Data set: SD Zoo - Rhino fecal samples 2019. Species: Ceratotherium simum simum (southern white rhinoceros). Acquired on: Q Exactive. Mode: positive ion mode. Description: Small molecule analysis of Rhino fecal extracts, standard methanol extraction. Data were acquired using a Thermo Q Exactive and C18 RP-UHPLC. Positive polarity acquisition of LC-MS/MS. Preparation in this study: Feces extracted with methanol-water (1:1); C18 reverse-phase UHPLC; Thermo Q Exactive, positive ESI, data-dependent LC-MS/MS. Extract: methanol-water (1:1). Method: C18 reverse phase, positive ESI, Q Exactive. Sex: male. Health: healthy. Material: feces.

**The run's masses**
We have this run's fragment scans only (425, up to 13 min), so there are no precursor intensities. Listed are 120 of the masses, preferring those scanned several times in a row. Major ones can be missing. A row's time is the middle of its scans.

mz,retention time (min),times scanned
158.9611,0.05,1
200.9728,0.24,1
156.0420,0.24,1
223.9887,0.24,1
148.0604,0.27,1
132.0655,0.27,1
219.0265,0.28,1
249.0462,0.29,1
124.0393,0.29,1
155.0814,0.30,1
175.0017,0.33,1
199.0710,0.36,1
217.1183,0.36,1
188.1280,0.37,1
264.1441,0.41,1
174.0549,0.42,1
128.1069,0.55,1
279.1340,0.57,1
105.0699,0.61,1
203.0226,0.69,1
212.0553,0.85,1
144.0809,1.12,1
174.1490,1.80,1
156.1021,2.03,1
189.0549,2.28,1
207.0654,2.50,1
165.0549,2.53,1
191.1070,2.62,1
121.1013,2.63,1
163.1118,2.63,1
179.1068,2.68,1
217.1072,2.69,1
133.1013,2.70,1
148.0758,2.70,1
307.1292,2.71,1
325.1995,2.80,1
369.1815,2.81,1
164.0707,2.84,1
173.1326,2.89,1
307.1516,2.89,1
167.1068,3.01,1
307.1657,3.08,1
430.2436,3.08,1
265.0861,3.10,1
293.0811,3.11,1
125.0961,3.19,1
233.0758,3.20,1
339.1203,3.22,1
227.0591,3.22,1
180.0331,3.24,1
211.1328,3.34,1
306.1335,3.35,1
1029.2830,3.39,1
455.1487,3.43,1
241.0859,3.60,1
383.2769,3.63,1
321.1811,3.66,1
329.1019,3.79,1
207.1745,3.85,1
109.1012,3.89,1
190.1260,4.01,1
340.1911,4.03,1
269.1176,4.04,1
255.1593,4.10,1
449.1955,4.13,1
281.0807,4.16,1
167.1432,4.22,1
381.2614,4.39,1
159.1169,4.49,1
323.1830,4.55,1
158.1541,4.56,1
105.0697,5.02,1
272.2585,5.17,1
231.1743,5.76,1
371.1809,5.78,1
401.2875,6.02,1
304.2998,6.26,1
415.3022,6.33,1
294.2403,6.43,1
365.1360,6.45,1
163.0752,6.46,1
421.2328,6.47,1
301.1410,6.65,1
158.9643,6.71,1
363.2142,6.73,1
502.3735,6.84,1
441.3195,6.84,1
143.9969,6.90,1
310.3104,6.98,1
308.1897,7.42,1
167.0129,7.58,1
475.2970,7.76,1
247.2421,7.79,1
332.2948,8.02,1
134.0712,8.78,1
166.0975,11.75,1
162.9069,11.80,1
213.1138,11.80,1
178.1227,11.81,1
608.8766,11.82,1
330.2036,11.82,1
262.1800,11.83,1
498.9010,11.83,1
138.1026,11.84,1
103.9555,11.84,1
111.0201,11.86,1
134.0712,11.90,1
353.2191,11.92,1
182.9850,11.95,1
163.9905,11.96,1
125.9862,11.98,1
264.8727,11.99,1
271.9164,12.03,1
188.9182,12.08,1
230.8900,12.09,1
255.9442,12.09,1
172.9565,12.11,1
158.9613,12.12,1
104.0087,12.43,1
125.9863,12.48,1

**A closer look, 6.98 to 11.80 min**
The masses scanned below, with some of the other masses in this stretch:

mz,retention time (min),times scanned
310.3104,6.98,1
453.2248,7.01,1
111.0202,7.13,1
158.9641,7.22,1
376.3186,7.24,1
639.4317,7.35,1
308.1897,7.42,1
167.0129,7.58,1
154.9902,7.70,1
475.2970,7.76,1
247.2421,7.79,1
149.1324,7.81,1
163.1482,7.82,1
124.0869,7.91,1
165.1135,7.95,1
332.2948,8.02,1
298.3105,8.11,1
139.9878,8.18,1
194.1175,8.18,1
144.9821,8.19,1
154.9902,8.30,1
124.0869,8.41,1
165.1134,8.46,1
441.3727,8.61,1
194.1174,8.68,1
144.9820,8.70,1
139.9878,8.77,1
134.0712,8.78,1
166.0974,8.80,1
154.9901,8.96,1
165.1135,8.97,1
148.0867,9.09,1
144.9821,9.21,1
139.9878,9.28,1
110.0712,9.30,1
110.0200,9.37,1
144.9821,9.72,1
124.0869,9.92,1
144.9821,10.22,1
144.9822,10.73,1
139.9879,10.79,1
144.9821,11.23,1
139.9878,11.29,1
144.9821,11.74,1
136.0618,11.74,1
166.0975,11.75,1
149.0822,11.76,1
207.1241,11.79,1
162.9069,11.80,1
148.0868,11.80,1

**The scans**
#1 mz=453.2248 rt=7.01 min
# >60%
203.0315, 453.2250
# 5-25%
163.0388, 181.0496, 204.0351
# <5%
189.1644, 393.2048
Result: C25H34NaO6+; most likely C25H34O6 as [M+Na]+. No structure assigned.
Structure candidates for C25H34O6 [M+Na]+, most likely first:
- Myrothecisin C, CC(=O)OC1CC=C2C(CCC(C)C2(C)Cc2c(O)cc(CO)c(C=O)c2O)C1(C)C, p=0.16
- Stachybotrysin B, CC(=O)OC1CCC2(C)C(CCC(C)C23Cc2c(O)cc(CO)c(C=O)c2O3)C1(C)C, p=0.09
- Hongoquercin B, CC(=O)OC1CCC2(C)C3Cc4c(cc(C)c(C(=O)O)c4O)OC3(C)CCC2C1(C)C, p=0.05
- not listed, p=0.70
Annotated peaks:
- m/z 453.2250 precursor
- m/z 203.0315 C9H8NaO4+
- m/z 189.1644 C14H21+
- m/z 181.0496 C9H9O4+
- m/z 163.0388 C9H7O3+

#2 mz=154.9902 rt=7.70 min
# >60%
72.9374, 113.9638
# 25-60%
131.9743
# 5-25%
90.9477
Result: Likely inorganic or metal-containing ion.

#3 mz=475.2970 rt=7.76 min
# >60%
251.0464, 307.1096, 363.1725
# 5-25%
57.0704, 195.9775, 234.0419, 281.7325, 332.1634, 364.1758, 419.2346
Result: Tentatively bis(2,4-ditert-butylphenyl) hydrogen phosphate, CC(C)(C)c1ccc(OP(=O)(O)Oc2ccc(C(C)(C)C)cc2C(C)(C)C)c(C(C)(C)C)c1 (C28H43O4P, [M+H]+). Likely class: Organic phosphoric acids and derivatives.
Structure candidates for C28H43O4P [M+H]+, most likely first:
- bis(2,4-ditert-butylphenyl) hydrogen phosphate, CC(C)(C)c1ccc(OP(=O)(O)Oc2ccc(C(C)(C)C)cc2C(C)(C)C)c(C(C)(C)C)c1, p=0.57
- not listed, p=0.43
Annotated peaks:
- m/z 419.2346 C24H36O4P+
- m/z 363.1725 C20H28O4P+
- m/z 307.1096 C16H20O4P+
- m/z 251.0464 C12H12O4P+
- m/z 57.0704 C4H9+

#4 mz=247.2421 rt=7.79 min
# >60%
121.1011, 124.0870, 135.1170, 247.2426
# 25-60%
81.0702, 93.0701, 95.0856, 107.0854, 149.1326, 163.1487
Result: The ion is C18H31+.
Annotated peaks:
- m/z 247.2426 precursor
- m/z 163.1487 C12H19+
- m/z 149.1326 C11H17+
- m/z 135.1170 C10H15+
- m/z 121.1011 C9H13+
- m/z 107.0854 C8H11+
- m/z 95.0856 C7H11+
- m/z 93.0701 C7H9+
- m/z 81.0702 C6H9+

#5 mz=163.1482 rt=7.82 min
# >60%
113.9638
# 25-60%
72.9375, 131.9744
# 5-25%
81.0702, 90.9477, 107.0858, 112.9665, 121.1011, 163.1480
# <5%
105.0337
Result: The ion is C12H19+. A better scan would help confirm this. Some main peaks are unassigned, so the spectrum may be mixed.

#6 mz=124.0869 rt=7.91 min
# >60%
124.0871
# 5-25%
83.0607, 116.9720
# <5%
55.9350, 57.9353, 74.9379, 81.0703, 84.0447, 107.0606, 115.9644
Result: The ion is C6H10N3+.

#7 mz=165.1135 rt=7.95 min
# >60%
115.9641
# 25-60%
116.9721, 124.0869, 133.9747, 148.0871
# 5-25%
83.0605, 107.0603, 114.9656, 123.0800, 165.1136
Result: Best ion formula, uncertain: C8H13N4+. Some main peaks are unassigned, so the spectrum may be mixed.

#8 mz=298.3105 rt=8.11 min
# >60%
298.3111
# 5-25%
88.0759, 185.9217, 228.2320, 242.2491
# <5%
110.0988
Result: C19H40NO+; most likely C19H39NO as [M+H]+. No structure assigned.
Structure candidates for C19H39NO [M+H]+, most likely first:
- N-butylpentadecanamide, CCCCCCCCCCCCCCC(=O)NCCCC, p=0.07
- amylamine-C14:0, CCCCCCCCCCCCCC(=O)NCCCCC, p=0.06
- 3-methylbutan-1-amine tetradecanoyl chloride, CCCCCCCCCCCCCC(=O)NCCC(C)C, p=0.05
- not listed, p=0.82
Annotated peaks:
- m/z 298.3111 precursor
- m/z 228.2320 C14H30NO+
- m/z 88.0759 C4H10NO+

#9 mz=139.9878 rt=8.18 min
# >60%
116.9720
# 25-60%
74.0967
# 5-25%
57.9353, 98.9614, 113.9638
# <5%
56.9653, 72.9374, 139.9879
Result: Likely inorganic or metal-containing ion.

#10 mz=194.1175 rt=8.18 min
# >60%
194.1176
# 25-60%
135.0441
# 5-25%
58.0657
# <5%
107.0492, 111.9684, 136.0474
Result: Tentatively (4-carboxyphenyl)methyl-trimethylazanium, C[N+](C)(C)Cc1ccc(C(=O)O)cc1 (C11H16NO2, [M]+).
Structure candidates for C11H16NO2 [M]+, most likely first:
- (4-carboxyphenyl)methyl-trimethylazanium, C[N+](C)(C)Cc1ccc(C(=O)O)cc1, p=0.58
- (3-carboxyphenyl)methyl-trimethylazanium, C[N+](C)(C)Cc1cccc(C(=O)O)c1, p=0.06
- not listed, p=0.36
Annotated peaks:
- m/z 194.1176 precursor
- m/z 135.0441 C8H7O2+
- m/z 107.0492 C7H7O+
- m/z 58.0657 C3H8N+

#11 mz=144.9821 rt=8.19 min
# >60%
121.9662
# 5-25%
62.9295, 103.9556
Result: Likely inorganic or metal-containing ion.

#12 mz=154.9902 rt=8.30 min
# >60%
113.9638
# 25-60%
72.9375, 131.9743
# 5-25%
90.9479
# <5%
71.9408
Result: Likely inorganic or metal-containing ion.

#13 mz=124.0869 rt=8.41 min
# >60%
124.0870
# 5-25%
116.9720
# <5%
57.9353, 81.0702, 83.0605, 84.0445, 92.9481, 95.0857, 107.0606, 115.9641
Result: The ion is C6H10N3+.

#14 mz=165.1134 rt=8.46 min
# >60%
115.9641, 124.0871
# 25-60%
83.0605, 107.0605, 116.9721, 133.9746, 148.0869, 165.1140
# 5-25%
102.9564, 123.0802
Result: Best ion formula, uncertain: C8H13N4+.
Annotated peaks:
- m/z 165.1140 precursor
- m/z 148.0869 C8H10N3+
- m/z 124.0871 C6H10N3+
- m/z 107.0605 C6H7N2+
- m/z 83.0605 C4H7N2+

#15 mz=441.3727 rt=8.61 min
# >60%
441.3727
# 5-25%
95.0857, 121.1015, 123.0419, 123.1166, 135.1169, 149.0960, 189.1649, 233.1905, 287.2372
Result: Best ion formula, uncertain: C30H49O2+. A better scan would help confirm this.
Structure candidates for C30H48O2 [M+H]+, most likely first:
- 3beta-3-Hydroxy-18-lupen-21-one, CC(C)C1=C2C3CCC4C5(C)CCC(O)C(C)(C)C5CCC4(C)C3(C)CCC2(C)CC1=O, p=0.06
- CC(C)C1=C2C3CCC4C5(C)C(O)CCC(C)(C)C5CCC4(C)C3(C)CCC2(C)CC1=O, p=0.05
- not listed, p=0.89
Annotated peaks:
- m/z 441.3727 precursor
- m/z 287.2372 C20H31O+
- m/z 233.1905 C16H25O+
- m/z 189.1649 C14H21+
- m/z 149.0960 C10H13O+
- m/z 135.1169 C10H15+
- m/z 123.1166 C9H15+
- m/z 121.1015 C9H13+
- m/z 95.0857 C7H11+

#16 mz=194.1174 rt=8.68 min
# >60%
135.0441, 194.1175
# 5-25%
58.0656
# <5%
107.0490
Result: Tentatively (4-carboxyphenyl)methyl-trimethylazanium, C[N+](C)(C)Cc1ccc(C(=O)O)cc1 (C11H16NO2, [M]+).
Structure candidates for C11H16NO2 [M]+, most likely first:
- (4-carboxyphenyl)methyl-trimethylazanium, C[N+](C)(C)Cc1ccc(C(=O)O)cc1, p=0.58
- (3-carboxyphenyl)methyl-trimethylazanium, C[N+](C)(C)Cc1cccc(C(=O)O)c1, p=0.06
- not listed, p=0.36
Annotated peaks:
- m/z 194.1175 precursor
- m/z 135.0441 C8H7O2+
- m/z 107.0490 C7H7O+
- m/z 58.0656 C3H8N+

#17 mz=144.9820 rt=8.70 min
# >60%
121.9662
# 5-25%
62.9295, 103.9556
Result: Likely inorganic or metal-containing ion.

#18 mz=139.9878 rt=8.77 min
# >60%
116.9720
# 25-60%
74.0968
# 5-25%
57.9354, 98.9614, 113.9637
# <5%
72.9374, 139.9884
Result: Likely inorganic or metal-containing ion.

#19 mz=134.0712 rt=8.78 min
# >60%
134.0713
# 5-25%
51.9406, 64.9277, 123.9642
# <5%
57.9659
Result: The ion is C7H8N3+. A better scan would help confirm this.

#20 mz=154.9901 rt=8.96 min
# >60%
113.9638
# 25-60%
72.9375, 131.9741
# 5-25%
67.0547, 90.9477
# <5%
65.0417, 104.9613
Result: Likely inorganic or metal-containing ion.

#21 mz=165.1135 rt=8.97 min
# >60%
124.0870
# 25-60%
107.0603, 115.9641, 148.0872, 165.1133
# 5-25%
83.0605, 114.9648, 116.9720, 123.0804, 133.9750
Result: Best ion formula, uncertain: C8H13N4+.
Annotated peaks:
- m/z 165.1133 precursor
- m/z 148.0872 C8H10N3+
- m/z 124.0870 C6H10N3+
- m/z 107.0603 C6H7N2+
- m/z 83.0605 C4H7N2+

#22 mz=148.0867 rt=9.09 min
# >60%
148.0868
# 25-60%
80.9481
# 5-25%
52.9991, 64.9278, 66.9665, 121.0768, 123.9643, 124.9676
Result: Best ion formula, uncertain: C8H10N3+. A better scan would help confirm this.

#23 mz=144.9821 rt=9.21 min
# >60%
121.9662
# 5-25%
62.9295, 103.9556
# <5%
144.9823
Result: Likely inorganic or metal-containing ion.

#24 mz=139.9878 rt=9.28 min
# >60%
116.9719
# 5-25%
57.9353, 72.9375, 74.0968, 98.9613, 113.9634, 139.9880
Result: Likely inorganic or metal-containing ion. A better scan would help confirm this.

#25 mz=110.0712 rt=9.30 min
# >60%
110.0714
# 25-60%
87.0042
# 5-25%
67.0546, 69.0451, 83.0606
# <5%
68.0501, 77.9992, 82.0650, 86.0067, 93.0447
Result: C5H8N3+; most likely C5H7N3 as [M+H]+. No structure assigned.

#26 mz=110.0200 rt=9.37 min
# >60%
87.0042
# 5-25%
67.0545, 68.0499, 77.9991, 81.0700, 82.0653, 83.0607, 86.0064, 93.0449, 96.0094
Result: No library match. No confident formula.

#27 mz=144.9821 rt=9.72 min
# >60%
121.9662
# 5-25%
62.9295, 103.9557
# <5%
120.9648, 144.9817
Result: Likely inorganic or metal-containing ion.

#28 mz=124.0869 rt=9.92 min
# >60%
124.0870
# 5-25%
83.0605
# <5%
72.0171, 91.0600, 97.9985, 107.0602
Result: The ion is C6H10N3+.

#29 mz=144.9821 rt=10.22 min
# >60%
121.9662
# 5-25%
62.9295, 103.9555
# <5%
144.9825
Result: Likely inorganic or metal-containing ion.

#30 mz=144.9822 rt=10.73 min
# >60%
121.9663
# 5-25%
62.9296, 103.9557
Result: Likely inorganic or metal-containing ion.

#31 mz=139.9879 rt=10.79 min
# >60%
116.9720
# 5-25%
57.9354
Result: Likely inorganic or metal-containing ion. A better scan would help confirm this.

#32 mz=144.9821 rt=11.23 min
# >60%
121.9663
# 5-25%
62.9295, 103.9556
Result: Likely inorganic or metal-containing ion.

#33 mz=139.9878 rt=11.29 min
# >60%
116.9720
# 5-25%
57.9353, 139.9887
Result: Likely inorganic or metal-containing ion. A better scan would help confirm this.

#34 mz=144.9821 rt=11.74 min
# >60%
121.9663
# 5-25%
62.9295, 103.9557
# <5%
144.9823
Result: Likely inorganic or metal-containing ion.

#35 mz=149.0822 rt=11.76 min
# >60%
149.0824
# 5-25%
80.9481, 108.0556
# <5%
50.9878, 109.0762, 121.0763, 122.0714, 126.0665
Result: The ion is C7H9N4+.

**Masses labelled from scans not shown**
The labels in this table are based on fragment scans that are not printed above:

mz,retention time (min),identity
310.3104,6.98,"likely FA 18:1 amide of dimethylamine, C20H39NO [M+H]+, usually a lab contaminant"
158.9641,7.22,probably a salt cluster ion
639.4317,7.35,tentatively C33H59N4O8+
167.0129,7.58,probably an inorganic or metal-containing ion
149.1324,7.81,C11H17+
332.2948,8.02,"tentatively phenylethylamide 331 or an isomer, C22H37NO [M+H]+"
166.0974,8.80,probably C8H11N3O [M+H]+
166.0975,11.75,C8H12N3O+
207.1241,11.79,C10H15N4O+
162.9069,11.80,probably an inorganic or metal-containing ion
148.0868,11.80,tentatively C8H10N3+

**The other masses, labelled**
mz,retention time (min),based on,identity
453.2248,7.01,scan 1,probably C25H34O6 [M+Na]+
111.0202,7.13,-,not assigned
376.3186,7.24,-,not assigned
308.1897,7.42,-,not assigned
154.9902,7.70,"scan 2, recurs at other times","probably an inorganic or metal-containing ion (perhaps background, or a peak's tail)"
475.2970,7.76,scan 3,"tentatively bis(2,4-ditert-butylphenyl) hydrogen phosphate, C28H43O4P [M+H]+, usually a lab contaminant"
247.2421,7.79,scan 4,C18H31+
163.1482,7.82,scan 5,probably C12H19+ (the spectrum may be mixed)
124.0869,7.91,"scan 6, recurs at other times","probably C6H10N3+ (perhaps background, or a peak's tail)"
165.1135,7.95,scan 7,tentatively C8H13N4+ (the spectrum may be mixed)
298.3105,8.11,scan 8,probably C19H39NO [M+H]+
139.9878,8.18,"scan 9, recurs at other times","probably an inorganic or metal-containing ion (perhaps background, or a peak's tail)"
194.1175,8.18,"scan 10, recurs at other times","tentatively (4-carboxyphenyl)methyl-trimethylazanium, C11H16NO2 [M]+, usually a lab contaminant (perhaps background, or a peak's tail)"
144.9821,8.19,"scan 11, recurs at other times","probably an inorganic or metal-containing ion (perhaps background, or a peak's tail)"
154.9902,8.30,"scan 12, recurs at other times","probably an inorganic or metal-containing ion (perhaps background, or a peak's tail)"
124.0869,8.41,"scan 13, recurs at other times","probably C6H10N3+ (perhaps background, or a peak's tail)"
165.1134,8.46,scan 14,tentatively C8H13N4+
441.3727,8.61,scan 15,tentatively C30H49O2+
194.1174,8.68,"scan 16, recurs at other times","tentatively (4-carboxyphenyl)methyl-trimethylazanium, C11H16NO2 [M]+, usually a lab contaminant (perhaps background, or a peak's tail)"
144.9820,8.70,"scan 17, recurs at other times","probably an inorganic or metal-containing ion (perhaps background, or a peak's tail)"
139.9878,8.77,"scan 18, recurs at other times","probably an inorganic or metal-containing ion (perhaps background, or a peak's tail)"
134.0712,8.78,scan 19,probably C7H8N3+
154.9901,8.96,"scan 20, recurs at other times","probably an inorganic or metal-containing ion (perhaps background, or a peak's tail)"
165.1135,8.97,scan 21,tentatively C8H13N4+
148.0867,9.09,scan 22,tentatively C8H10N3+
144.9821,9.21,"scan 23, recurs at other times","probably an inorganic or metal-containing ion (perhaps background, or a peak's tail)"
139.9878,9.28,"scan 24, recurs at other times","probably an inorganic or metal-containing ion (perhaps background, or a peak's tail)"
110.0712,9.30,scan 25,probably C5H7N3 [M+H]+
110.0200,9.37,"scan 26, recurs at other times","not assigned (perhaps background, or a peak's tail)"
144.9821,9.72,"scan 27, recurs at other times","probably an inorganic or metal-containing ion (perhaps background, or a peak's tail)"
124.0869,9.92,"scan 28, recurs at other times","probably C6H10N3+ (perhaps background, or a peak's tail)"
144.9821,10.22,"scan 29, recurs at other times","probably an inorganic or metal-containing ion (perhaps background, or a peak's tail)"
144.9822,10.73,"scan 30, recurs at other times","probably an inorganic or metal-containing ion (perhaps background, or a peak's tail)"
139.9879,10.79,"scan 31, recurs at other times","probably an inorganic or metal-containing ion (perhaps background, or a peak's tail)"
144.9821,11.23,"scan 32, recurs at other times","probably an inorganic or metal-containing ion (perhaps background, or a peak's tail)"
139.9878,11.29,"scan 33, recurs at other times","probably an inorganic or metal-containing ion (perhaps background, or a peak's tail)"
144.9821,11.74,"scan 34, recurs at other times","probably an inorganic or metal-containing ion (perhaps background, or a peak's tail)"
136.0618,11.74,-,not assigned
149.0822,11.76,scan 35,probably C7H9N4+